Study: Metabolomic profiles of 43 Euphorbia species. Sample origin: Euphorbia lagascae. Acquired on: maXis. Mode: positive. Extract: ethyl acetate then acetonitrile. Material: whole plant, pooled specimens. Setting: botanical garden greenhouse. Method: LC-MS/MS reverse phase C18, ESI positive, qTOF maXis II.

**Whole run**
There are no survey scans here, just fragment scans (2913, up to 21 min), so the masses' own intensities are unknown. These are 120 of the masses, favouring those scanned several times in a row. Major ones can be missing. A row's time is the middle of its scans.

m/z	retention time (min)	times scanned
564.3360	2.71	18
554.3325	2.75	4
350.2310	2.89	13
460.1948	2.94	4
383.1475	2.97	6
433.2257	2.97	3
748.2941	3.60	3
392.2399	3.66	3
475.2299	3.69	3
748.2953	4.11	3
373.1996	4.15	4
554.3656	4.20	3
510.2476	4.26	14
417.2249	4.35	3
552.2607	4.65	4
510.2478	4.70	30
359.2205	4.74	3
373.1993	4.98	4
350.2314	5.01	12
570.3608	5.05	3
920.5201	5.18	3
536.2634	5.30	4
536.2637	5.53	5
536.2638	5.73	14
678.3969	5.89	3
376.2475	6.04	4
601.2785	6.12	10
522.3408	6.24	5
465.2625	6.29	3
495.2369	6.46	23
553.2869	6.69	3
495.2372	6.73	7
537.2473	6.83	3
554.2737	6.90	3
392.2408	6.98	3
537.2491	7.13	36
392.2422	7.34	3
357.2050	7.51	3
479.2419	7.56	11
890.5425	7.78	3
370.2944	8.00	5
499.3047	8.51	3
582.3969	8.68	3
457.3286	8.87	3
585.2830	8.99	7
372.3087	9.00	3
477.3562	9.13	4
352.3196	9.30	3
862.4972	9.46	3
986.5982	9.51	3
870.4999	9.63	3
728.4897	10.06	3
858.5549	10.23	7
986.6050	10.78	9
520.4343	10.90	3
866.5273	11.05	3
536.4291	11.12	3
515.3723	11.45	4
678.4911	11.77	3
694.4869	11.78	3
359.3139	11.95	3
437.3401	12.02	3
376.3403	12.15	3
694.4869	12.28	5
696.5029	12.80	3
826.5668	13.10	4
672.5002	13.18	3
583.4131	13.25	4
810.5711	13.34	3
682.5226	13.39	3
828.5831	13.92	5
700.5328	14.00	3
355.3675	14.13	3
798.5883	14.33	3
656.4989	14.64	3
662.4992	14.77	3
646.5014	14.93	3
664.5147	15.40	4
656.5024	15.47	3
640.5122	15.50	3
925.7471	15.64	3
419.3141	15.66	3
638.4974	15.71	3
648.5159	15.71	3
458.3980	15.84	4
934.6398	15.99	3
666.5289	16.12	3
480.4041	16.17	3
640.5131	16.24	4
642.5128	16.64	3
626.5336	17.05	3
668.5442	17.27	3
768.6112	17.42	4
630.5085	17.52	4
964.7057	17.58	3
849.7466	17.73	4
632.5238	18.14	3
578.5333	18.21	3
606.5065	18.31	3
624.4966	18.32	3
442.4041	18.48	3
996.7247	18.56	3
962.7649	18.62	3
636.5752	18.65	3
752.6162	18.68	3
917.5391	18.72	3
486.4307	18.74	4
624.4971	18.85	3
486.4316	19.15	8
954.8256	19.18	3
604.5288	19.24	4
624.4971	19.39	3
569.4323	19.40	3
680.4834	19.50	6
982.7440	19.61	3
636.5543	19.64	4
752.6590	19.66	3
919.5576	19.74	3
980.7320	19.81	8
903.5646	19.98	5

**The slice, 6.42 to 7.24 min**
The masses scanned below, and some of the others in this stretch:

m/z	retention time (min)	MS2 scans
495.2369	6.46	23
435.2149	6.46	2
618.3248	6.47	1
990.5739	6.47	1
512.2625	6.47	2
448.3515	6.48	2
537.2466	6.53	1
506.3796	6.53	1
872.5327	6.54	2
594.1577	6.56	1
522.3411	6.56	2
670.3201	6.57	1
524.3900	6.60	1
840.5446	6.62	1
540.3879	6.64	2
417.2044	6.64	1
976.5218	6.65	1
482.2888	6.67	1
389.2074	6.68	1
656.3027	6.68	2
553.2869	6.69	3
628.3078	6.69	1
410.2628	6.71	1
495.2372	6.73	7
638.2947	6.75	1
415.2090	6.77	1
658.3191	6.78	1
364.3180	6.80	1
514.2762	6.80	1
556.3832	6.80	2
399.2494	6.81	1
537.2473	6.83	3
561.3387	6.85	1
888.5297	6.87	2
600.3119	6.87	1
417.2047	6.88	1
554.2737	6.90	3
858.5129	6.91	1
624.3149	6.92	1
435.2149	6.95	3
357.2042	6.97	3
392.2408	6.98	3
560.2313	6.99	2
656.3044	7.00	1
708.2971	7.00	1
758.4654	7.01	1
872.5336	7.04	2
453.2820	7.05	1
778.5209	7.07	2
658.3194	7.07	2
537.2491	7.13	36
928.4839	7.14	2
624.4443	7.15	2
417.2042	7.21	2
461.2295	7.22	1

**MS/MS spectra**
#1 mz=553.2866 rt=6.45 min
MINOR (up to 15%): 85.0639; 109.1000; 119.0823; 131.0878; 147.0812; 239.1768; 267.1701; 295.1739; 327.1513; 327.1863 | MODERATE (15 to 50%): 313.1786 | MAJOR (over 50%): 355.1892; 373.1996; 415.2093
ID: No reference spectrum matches. Candidate ion formulas, none certain: C29H42N2NaO7+ 0.08.

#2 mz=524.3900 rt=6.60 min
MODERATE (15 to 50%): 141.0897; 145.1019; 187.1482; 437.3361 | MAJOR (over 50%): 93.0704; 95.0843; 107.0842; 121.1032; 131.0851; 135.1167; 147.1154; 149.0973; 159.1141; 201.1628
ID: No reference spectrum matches. Formula: undetermined. Small ions: 131.0851 C10H11+, 107.0842 C8H11+, 95.0843 C7H11+.

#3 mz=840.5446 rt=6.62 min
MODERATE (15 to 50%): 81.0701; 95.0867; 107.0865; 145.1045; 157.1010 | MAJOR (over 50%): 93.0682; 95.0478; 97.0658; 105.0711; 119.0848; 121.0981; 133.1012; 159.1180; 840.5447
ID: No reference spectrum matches. Formula: undetermined. Small ions: 119.0848 C9H11+, 81.0701 C6H9+.

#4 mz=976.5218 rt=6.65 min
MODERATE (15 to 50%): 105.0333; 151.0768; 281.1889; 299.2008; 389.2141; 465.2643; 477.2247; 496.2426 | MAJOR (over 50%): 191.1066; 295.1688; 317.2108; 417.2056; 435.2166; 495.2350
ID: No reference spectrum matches. Formula: undetermined.

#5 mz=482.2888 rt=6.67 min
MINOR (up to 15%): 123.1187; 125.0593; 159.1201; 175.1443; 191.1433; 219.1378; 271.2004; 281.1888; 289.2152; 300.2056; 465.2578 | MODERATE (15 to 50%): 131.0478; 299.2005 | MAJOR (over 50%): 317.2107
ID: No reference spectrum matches. Formula: undetermined. Small ions: 125.0593 C7H9O2+.

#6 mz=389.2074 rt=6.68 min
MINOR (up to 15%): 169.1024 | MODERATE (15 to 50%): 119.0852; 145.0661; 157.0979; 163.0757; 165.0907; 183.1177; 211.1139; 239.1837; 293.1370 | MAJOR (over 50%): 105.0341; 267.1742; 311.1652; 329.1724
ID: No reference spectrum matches. Formula: undetermined. Small ions: 119.0852 C9H11+.

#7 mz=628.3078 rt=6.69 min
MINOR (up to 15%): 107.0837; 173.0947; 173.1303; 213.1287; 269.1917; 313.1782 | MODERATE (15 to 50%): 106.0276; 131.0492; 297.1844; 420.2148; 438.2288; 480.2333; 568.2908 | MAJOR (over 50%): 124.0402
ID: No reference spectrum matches. Formula: undetermined. Small ions: 173.1303 C13H17+.

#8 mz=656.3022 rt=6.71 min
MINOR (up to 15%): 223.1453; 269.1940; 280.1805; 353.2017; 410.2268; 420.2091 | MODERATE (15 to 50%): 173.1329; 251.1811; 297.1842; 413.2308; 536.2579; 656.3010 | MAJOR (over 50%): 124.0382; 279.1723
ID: Ion C35H46NO11+, likely [M+H]+ of C35H45NO11; structure open.
Annotated peaks: 656.3010 precursor; 420.2091 C23H32O7+•; 413.2308 C25H33O5+; 410.2268 C22H34O7+•; 297.1842 C20H25O2+; 279.1723 C20H23O+; 223.1453 C17H19+; 124.0382 C6H6NO2+

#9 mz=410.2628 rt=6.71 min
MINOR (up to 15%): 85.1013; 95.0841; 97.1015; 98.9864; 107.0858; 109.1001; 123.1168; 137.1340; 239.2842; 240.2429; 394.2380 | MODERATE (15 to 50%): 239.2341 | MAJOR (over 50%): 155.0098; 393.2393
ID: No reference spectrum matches. Formula: undetermined. Small ions: 123.1168 C9H15+, 109.1001 C8H13+.

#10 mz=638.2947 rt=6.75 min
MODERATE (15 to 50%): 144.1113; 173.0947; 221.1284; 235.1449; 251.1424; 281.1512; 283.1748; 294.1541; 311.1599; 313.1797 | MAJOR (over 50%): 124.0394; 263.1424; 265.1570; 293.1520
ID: Ion C35H44NO10+, likely [M+H]+ of C35H43NO10; structure open.
Annotated peaks: 313.1797 C23H23N+•; 293.1520 C20H21O2+; 283.1748 C15H25NO4+•; 281.1512 C19H21O2+; 265.1570 C19H21O+; 263.1424 C19H19O+; 251.1424 C18H19O+; 173.0947 C12H13O+
Possible structures for C35H43NO10 [M+H]+ (probability): C=C(C)C1C=CC(OC(=O)c2cccnc2)C23COC(C)(C(=O)C4(OC(C)=O)CC(C)C(OC(=O)CC)C4C2OC(=O)CCC)C13 (10%); C=C(C)C1C=CC(OC(=O)c2ccccn2)C23COC(C)(C(=O)C4(OC(C)=O)CC(C)C(OC(=O)CC)C4C2OC(=O)CCC)C13 (5%); C=C(C)C1C=CC(OC(=O)c2cccnc2)C23COC(C)(C(=O)C4(OC(C)=O)CC(C)C(OC(=O)CCC)C4C2OC(=O)CC)C13 (5%); C=C(C)C1C=CC(OC(=O)c2ccccn2)C23COC(C)(C(=O)C4(OC(C)=O)CC(C)C(OC(=O)CCC)C4C2OC(=O)CC)C13 (4%); other (76%)

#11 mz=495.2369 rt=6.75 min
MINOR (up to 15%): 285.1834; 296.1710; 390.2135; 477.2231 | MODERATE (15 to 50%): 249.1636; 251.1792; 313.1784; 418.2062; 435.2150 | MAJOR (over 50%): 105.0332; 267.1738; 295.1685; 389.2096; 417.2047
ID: Ion formula C29H35O7+; adduct and structure open. Class: Prenol lipids.
Annotated peaks: 477.2231 C29H33O6+ (loss of H2O); 435.2150 C27H31O5+ (loss of C2H4O2); 417.2047 C27H29O4+ (loss of C2H6O3); 389.2096 C26H29O3+ (loss of C3H6O4); 313.1784 C20H25O3+ (loss of C9H10O4); 295.1685 C20H23O2+; 285.1834 C19H25O2+; 267.1738 C19H23O+; 105.0332 C7H5O+

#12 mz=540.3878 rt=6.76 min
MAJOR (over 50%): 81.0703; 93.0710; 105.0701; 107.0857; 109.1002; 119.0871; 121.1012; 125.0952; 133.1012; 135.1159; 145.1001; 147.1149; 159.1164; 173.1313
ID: Ion C30H54NO7+, likely [M+NH4]+ of C30H50O7; structure open.
Annotated peaks: 173.1313 C13H17+; 159.1164 C12H15+; 145.1001 C11H13+; 125.0952 C8H13O+; 109.1002 C8H13+; 107.0857 C8H11+

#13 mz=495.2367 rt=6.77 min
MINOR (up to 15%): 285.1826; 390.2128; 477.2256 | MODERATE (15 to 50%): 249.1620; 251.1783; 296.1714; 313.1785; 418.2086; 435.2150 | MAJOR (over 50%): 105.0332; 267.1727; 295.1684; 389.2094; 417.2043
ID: Ion formula C29H35O7+; adduct and structure open. Class: Prenol lipids.
Annotated peaks: 477.2256 C29H33O6+ (loss of H2O); 435.2150 C27H31O5+ (loss of C2H4O2); 417.2043 C27H29O4+ (loss of C2H6O3); 389.2094 C26H29O3+ (loss of C3H6O4); 313.1785 C20H25O3+ (loss of C9H10O4); 295.1684 C20H23O2+; 285.1826 C19H25O2+; 267.1727 C19H23O+; 251.1783 C19H23+; 249.1620 C19H21+; 105.0332 C7H5O+

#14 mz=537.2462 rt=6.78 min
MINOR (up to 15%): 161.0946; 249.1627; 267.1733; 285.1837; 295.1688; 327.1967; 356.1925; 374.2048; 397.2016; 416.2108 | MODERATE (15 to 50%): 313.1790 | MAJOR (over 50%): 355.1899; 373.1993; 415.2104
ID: Ion formula probably C31H37O8+.
Annotated peaks: 415.2104 C24H31O6+ (loss of C7H6O2); 373.1993 C22H29O5+ (loss of C9H8O3); 313.1790 C20H25O3+; 285.1837 C19H25O2+; 267.1733 C19H23O+; 249.1627 C19H21+; 161.0946 C11H13O+

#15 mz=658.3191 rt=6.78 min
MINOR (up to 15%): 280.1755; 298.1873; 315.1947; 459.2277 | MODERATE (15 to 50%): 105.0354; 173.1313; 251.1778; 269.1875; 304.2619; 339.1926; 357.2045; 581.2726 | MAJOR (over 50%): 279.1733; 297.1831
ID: Ion formula C35H48NO11+; adduct and structure open.
Annotated peaks: 581.2726 C33H41O9+ (loss of C2H7NO2); 357.2045 C22H29O4+; 339.1926 C22H27O3+; 315.1947 C20H27O3+; 304.2619 C20H34NO+; 297.1831 C20H25O2+; 279.1733 C20H23O+; 269.1875 C19H25O+; 251.1778 C19H23+; 173.1313 C13H17+

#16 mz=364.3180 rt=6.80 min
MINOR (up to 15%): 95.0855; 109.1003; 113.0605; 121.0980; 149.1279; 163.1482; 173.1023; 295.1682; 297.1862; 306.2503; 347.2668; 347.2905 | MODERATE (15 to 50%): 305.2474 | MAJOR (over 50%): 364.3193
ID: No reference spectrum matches. Formula: undetermined. Small ions: 109.1003 C8H13+, 95.0855 C7H11+.

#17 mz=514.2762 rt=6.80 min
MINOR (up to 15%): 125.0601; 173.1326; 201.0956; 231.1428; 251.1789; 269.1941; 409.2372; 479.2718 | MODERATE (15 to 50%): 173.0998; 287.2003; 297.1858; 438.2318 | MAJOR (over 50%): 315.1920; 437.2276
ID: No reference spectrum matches. Formula: undetermined.

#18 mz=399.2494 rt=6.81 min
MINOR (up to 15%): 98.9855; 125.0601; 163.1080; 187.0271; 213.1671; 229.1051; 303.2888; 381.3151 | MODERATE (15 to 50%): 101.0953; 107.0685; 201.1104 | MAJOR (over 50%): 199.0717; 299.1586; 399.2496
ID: Likely Tri(butoxyethyl)phosphate, CCCCOCCOP(=O)(OCCOCCCC)OCCOCCCC or a close isomer (C18H39O7P, [M+H]+). Class: Organic phosphoric acids and derivatives.
Annotated peaks: 399.2496 precursor; 299.1586 C12H28O6P+ (loss of C6H12O); 201.1104 C10H17O4+; 199.0717 C6H16O5P+; 107.0685 C4H11O3+; 101.0953 C6H13O+
Possible structures for C18H39O7P [M+H]+ (probability): Tri(butoxyethyl)phosphate, CCCCOCCOP(=O)(OCCOCCCC)OCCOCCCC (56%); tris[1-(2-methylpropoxy)ethyl] phosphate, CC(C)COC(C)OP(=O)(OC(C)OCC(C)C)OC(C)OCC(C)C (11%); other (33%)

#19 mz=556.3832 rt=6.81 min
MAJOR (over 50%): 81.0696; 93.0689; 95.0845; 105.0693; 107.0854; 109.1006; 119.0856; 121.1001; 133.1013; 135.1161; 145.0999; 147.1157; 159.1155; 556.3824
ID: Ion C30H54NO8+, likely [M+NH4]+ of C30H50O8; structure open. Class: Prenol lipids.
Annotated peaks: 556.3824 precursor; 159.1155 C12H15+; 145.0999 C11H13+; 109.1006 C8H13+; 107.0854 C8H11+; 105.0693 C8H9+; 95.0845 C7H11+; 93.0689 C7H9+; 81.0696 C6H9+

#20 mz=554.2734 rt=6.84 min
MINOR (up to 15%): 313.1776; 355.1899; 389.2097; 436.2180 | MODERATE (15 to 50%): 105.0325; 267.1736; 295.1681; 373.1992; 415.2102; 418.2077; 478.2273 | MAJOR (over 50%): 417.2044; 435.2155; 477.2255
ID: Ion formula probably C31H40NO8+. Another ion of the same compound would help confirm this.
Annotated peaks: 477.2255 C29H33O6+ (loss of C2H7NO2); 417.2044 C27H29O4+ (loss of C4H11NO4); 389.2097 C26H29O3+ (loss of C5H11NO5); 373.1992 C22H29O5+ (loss of C9H11NO3); 355.1899 C25H25NO+•; 313.1776 C20H25O3+; 295.1681 C20H23O2+; 267.1736 C19H23O+; 105.0325 C7H5O+

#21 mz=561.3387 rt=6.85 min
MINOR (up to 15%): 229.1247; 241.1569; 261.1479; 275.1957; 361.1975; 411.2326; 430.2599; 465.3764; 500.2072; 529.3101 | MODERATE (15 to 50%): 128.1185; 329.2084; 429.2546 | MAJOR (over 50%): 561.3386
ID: Ion formula C30H50NaO8+; adduct and structure open. Another ion of the same compound would help confirm this.

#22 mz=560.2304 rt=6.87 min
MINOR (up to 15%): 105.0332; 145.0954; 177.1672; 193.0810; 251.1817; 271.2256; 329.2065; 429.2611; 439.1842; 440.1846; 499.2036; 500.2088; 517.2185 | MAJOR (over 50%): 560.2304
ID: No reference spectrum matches. Formula: undetermined. Mass differences fit C2H4O2 to 500.2088. Small ions: 145.0954 C6H13N2O2+.

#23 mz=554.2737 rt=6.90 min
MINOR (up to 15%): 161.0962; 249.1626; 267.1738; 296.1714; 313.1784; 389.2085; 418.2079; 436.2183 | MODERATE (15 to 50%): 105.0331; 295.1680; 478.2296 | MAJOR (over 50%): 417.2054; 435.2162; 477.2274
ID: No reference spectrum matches. Candidate ion formulas, none certain: C26H45NNaO8S+ 0.13.

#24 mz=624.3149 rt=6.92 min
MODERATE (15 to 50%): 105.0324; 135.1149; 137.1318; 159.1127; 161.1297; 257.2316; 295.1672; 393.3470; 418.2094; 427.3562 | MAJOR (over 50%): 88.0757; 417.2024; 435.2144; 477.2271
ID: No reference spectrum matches. Formula: undetermined. Small ions: 137.1318 C10H17+, 88.0757 C4H10NO+.

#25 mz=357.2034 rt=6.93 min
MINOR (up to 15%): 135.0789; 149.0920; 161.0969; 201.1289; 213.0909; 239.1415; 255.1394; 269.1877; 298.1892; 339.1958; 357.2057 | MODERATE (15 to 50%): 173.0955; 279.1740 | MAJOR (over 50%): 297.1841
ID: Ion formula C22H29O4+; adduct and structure open.
Annotated peaks: 357.2057 precursor; 297.1841 C20H25O2+ (loss of C2H4O2); 269.1877 C19H25O+ (loss of C3H4O3); 239.1415 C17H19O+ (loss of C5H10O3); 173.0955 C12H13O+ (loss of C10H16O3); 135.0789 C9H11O+

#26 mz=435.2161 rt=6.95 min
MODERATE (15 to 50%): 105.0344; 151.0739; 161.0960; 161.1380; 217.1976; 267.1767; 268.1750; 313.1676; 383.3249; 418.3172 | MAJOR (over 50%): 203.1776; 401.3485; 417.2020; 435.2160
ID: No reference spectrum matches. Formula: undetermined. Mass differences fit H2O to 417.2020.

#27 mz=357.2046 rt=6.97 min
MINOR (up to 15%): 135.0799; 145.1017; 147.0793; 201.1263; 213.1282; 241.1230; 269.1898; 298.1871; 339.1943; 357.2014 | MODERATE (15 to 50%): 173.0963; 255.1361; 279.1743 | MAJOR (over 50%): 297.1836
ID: Ion formula C22H29O4+; adduct and structure open.
Annotated peaks: 357.2014 precursor; 339.1943 C22H27O3+ (loss of H2O); 297.1836 C20H25O2+ (loss of C2H4O2); 255.1361 C17H19O2+ (loss of C5H10O2); 201.1263 C14H17O+ (loss of C8H12O3); 147.0793 C10H11O+; 135.0799 C9H11O+

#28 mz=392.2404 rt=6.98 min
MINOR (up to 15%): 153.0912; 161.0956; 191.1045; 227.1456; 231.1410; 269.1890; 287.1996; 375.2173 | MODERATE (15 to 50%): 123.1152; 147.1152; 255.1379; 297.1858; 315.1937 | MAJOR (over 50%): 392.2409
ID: Ion C22H34NO5+, likely [M+NH4]+ of C22H30O5; structure open.

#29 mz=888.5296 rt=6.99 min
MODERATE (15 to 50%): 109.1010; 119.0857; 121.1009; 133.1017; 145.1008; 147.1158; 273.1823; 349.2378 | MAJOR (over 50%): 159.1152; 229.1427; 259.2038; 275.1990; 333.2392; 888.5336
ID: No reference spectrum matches. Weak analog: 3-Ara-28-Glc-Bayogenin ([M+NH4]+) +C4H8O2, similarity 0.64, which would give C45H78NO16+. Formula: undetermined. Small ions: 159.1152 C12H15+, 145.1008 C11H13+, 109.1010 C8H13+.

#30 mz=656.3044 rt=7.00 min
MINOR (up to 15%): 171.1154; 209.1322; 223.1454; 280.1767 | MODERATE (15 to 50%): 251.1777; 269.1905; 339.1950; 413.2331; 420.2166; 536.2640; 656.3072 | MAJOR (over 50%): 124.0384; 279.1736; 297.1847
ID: Ion C35H46NO11+, likely [M+H]+ of C35H45NO11; structure open.
Annotated peaks: 656.3072 precursor; 413.2331 C18H37O10+; 339.1950 C25H25N+•; 279.1736 C20H23O+; 251.1777 C19H23+; 223.1454 C17H19+; 171.1154 C13H15+; 124.0384 C6H6NO2+

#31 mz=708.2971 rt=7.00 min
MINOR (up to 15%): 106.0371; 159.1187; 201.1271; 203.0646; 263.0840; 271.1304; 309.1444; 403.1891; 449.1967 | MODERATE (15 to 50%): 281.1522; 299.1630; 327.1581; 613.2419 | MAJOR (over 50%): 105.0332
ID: Ion C38H46NO12+, likely [M+NH4]+ of C38H42O12; structure open.
Annotated peaks: 613.2419 C36H37O9+; 449.1967 C20H33O11+; 403.1891 C26H27O4+; 327.1581 C20H23O4+; 309.1444 C20H21O3+; 299.1630 C19H23O3+; 281.1522 C19H21O2+; 271.1304 C17H19O3+; 263.0840 C21H11+; 105.0332 C7H5O+

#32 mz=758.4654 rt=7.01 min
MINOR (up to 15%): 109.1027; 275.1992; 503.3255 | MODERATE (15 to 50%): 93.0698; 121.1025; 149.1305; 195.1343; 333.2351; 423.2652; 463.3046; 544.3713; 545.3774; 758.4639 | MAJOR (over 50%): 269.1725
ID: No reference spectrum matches. Formula: undetermined. Small ions: 93.0698 C7H9+.

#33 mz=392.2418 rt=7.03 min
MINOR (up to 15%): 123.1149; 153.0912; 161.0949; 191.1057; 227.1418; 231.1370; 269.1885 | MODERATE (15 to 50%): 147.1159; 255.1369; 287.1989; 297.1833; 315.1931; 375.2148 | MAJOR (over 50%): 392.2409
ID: Ion C22H34NO5+, likely [M+NH4]+ of C22H30O5; structure open.
Annotated peaks: 392.2409 precursor; 375.2148 C22H31O5+ (loss of NH3); 315.1931 C20H27O3+ (loss of C2H7NO2); 297.1833 C20H25O2+; 287.1989 C19H27O2+ (loss of C3H7NO3); 269.1885 C19H25O+ (loss of C3H9NO4); 231.1370 C15H19O2+ (loss of C7H15NO3); 227.1418 C16H19O+ (loss of C6H15NO4); 191.1057 C12H15O2+; 161.0949 C11H13O+; 123.1149 C9H15+

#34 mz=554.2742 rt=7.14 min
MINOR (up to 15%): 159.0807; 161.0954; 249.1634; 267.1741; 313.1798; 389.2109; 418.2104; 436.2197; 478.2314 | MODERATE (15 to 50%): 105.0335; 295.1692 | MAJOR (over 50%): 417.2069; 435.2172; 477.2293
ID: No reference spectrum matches. Candidate ion formulas, none certain: C26H45NNaO8S+ 0.21.

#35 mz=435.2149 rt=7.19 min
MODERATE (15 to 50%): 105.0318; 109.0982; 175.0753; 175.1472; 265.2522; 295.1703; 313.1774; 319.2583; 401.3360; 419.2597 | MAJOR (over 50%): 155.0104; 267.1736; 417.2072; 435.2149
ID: Ion formula probably C27H31O5+.

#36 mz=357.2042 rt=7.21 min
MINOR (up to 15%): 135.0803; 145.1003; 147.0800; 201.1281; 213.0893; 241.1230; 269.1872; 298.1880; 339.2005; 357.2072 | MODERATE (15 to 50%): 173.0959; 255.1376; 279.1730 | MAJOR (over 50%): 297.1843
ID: Ion formula C22H29O4+; adduct and structure open.
Annotated peaks: 357.2072 precursor; 297.1843 C20H25O2+ (loss of C2H4O2); 279.1730 C20H23O+ (loss of C2H6O3); 269.1872 C19H25O+ (loss of C3H4O3); 213.0893 C14H13O2+ (loss of C8H16O2); 147.0800 C10H11O+; 145.1003 C11H13+; 135.0803 C9H11O+

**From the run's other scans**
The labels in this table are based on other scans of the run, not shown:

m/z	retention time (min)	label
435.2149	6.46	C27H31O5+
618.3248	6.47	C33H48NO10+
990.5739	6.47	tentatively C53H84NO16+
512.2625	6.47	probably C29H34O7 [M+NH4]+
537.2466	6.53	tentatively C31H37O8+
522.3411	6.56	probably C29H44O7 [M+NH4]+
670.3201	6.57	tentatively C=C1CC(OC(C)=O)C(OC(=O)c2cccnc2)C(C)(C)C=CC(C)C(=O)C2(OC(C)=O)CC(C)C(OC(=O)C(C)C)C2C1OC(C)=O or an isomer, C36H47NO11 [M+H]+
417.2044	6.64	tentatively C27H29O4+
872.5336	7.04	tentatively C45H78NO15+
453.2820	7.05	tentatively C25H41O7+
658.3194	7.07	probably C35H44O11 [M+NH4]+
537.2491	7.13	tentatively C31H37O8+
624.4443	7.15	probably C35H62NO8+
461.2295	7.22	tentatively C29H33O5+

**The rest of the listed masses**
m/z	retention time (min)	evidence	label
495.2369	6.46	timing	probably [M+H]+ of the molecule that gives 512.2625 (C29H34O7)
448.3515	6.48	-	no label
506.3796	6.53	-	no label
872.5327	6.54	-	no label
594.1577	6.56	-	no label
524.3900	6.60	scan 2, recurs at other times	no label (perhaps background, or a peak's tail)
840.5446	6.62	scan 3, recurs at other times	no label (perhaps background, or a peak's tail)
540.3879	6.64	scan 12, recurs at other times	probably C30H50O7 [M+NH4]+ (perhaps background, or a peak's tail)
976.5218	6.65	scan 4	no label
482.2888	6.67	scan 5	no label
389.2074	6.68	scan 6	no label
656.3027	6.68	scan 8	probably C35H45NO11 [M+H]+
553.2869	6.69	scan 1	no label
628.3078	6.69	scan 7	no label
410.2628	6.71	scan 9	no label
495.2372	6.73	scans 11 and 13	C29H35O7+
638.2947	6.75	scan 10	probably C35H43NO10 [M+H]+
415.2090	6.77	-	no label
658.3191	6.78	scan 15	C35H48NO11+
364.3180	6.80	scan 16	no label
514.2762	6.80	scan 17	no label
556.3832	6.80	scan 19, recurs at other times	probably C30H50O8 [M+NH4]+ (perhaps background, or a peak's tail)
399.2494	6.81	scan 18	likely Tri(butoxyethyl)phosphate or an isomer, C18H39O7P [M+H]+, usually a lab contaminant
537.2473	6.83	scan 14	tentatively C31H37O8+
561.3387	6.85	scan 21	probably C30H50NaO8+
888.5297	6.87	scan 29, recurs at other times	no label (perhaps background, or a peak's tail)
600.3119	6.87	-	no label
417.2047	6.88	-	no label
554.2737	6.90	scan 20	tentatively C31H40NO8+
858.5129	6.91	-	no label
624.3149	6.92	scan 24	no label
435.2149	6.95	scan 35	tentatively C27H31O5+
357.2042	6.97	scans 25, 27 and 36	C22H29O4+
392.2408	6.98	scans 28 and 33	probably C22H30O5 [M+NH4]+
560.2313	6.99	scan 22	no label
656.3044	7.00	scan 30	probably C35H45NO11 [M+H]+
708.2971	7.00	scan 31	probably C38H42O12 [M+NH4]+
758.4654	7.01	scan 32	no label
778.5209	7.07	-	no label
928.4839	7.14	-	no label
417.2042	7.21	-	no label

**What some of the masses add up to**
- At 6.47 min, 2 masses probably come from one molecule, C29H34O7: 512.2625 [M+NH4]+ and 495.2369 [M+H]+.